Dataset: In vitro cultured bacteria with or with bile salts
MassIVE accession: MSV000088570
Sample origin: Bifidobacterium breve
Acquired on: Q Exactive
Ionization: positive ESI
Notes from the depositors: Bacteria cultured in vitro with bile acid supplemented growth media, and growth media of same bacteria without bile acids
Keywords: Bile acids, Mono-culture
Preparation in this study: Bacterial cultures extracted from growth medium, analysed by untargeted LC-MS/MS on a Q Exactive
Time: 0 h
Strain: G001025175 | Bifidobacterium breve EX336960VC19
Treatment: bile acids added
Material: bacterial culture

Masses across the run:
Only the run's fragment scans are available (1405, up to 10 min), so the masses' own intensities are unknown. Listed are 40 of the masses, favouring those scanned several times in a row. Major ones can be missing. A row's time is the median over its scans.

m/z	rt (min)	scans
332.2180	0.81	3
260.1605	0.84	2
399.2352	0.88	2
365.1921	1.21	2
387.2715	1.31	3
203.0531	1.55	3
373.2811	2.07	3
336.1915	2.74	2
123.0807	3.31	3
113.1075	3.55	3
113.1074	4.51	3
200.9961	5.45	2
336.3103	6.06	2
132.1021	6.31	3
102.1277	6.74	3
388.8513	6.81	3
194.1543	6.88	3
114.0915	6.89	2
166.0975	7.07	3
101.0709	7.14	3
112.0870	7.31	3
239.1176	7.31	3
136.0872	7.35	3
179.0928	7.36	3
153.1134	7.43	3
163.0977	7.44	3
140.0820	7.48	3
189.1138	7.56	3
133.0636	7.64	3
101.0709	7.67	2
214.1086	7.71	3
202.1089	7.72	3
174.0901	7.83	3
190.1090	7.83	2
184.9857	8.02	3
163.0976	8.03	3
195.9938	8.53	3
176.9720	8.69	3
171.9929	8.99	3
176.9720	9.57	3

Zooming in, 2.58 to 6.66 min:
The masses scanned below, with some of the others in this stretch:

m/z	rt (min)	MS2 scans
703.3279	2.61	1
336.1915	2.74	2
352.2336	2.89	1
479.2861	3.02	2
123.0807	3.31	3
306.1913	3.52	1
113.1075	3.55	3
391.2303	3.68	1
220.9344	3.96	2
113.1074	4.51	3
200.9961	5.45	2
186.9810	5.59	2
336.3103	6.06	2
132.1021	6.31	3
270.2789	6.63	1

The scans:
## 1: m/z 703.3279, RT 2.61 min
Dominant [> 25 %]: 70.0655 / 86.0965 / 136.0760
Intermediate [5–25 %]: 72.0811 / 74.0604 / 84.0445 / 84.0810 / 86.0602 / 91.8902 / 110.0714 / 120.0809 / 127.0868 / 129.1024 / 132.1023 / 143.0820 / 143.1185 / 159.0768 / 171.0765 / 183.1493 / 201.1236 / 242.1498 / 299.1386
Fragments with one fitting formula: 171.0765 C7H11N2O3+, 159.0768 C6H11N2O3+, 143.1185 C7H15N2O+, 143.0820 C6H11N2O2+, 136.0760 C8H10NO+, 132.1023 C6H14NO2+, 129.1024 C6H13N2O+, 127.0868 C6H11N2O+, 120.0809 C8H10N+, 110.0714 C5H8N3+, 86.0965 C5H12N+, 86.0602 C4H8NO+, 84.0810 C5H10N+, 84.0445 C4H6NO+, 74.0604 C3H8NO+, 72.0811 C4H10N+, 70.0655 C4H8N+. Often a marker: 136.0760 (tyrosine immonium), 86.0965 (leucine or isoleucine immonium), 84.0810 (lysine or pipecolate immonium); isomers are possible.

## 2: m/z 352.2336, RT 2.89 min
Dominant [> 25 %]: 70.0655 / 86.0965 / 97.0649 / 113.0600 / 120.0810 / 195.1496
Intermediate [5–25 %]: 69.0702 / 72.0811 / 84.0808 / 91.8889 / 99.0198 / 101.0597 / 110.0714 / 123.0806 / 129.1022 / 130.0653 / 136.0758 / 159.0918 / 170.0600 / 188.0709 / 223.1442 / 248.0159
Ion formula C16H34NO7+; adduct and structure open. This scan alone may not settle the call. Confidence 0.92.
Peak formulas, by exact mass:
- m/z 69.0702 C5H9+
- m/z 97.0649 C6H9O+
- m/z 101.0597 C5H9O2+
- m/z 113.0600 C6H9O2+
- m/z 123.0806 C8H11O+

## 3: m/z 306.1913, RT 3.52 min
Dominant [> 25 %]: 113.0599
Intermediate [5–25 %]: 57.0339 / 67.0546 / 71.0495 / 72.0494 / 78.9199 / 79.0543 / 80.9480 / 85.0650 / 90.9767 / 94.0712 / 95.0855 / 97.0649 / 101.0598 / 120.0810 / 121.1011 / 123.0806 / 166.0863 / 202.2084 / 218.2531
Best ion formula, uncertain: C14H28NO6+. Confidence 0.82.
Peak formulas, by exact mass:
- m/z 57.0339 C3H5O+
- m/z 67.0546 C5H7+
- m/z 71.0495 C4H7O+
- m/z 79.0543 C6H7+
- m/z 85.0650 C5H9O+
- m/z 95.0855 C7H11+
- m/z 97.0649 C6H9O+
- m/z 101.0598 C5H9O2+
- m/z 113.0599 C6H9O2+
- m/z 120.0810 C8H10N+
- m/z 121.1011 C9H13+
- m/z 123.0806 C8H11O+
- m/z 166.0863 C9H12NO2+

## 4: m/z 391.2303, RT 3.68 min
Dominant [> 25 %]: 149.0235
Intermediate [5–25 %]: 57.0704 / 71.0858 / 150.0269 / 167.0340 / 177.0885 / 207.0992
Formula candidates: C17H36NaO8+, score 0.43. Fragments with one fitting formula: 71.0858 C5H11+, 57.0704 C4H9+.

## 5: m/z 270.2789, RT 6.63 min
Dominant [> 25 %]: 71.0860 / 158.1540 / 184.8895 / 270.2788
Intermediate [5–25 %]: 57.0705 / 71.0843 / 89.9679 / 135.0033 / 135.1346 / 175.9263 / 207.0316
Likely formula C17H35NO ([M+H]+, ion C17H36NO+). Confidence 0.88.
Peak formulas, by exact mass:
- m/z 57.0705 C4H9+
- m/z 71.0860 C5H11+
- m/z 158.1540 C9H20NO+
- m/z 270.2788 C17H36NO+ (precursor)
Structure candidates for C17H35NO [M+H]+, most likely first:
- N-octylnonanamide, CCCCCCCCNC(=O)CCCCCCCC: 0.19
- 7-methyl-N-octyloctanamide, CCCCCCCCNC(=O)CCCCCC(C)C: 0.06
- N,N-dioctylformamide, CCCCCCCCN(C=O)CCCCCCCC: 0.04
- not listed: 0.71

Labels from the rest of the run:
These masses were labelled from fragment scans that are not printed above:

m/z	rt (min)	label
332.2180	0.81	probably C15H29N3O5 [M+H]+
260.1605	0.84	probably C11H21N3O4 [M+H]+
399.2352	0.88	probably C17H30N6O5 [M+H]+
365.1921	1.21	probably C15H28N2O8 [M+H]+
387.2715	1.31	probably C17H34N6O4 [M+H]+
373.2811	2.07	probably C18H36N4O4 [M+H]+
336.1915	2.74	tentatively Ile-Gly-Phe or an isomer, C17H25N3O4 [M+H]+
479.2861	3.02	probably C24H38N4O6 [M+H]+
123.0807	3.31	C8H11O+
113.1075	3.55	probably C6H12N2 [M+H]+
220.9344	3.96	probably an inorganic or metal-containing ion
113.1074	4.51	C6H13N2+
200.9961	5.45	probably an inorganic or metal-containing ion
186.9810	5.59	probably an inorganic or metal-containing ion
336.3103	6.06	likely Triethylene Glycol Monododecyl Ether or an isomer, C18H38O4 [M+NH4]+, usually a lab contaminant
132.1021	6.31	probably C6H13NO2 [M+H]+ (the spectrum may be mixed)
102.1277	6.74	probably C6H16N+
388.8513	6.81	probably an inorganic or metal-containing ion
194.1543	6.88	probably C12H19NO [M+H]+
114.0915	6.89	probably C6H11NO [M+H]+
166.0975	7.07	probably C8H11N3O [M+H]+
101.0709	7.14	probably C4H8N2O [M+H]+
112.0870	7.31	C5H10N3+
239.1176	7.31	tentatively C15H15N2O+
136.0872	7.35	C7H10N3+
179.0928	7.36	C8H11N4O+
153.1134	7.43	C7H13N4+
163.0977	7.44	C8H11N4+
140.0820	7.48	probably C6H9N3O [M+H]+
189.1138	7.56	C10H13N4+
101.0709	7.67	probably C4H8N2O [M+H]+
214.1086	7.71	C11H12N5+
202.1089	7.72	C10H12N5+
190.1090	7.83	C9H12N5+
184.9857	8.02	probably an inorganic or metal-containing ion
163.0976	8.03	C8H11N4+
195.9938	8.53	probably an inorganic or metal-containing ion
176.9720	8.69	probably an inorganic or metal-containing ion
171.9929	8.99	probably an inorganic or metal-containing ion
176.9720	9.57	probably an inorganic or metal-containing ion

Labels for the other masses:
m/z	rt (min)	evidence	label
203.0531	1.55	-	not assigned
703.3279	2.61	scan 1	not assigned
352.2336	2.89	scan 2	probably C16H34NO7+
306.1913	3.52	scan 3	tentatively C14H28NO6+
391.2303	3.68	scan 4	not assigned
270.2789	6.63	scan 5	probably C17H35NO [M+H]+
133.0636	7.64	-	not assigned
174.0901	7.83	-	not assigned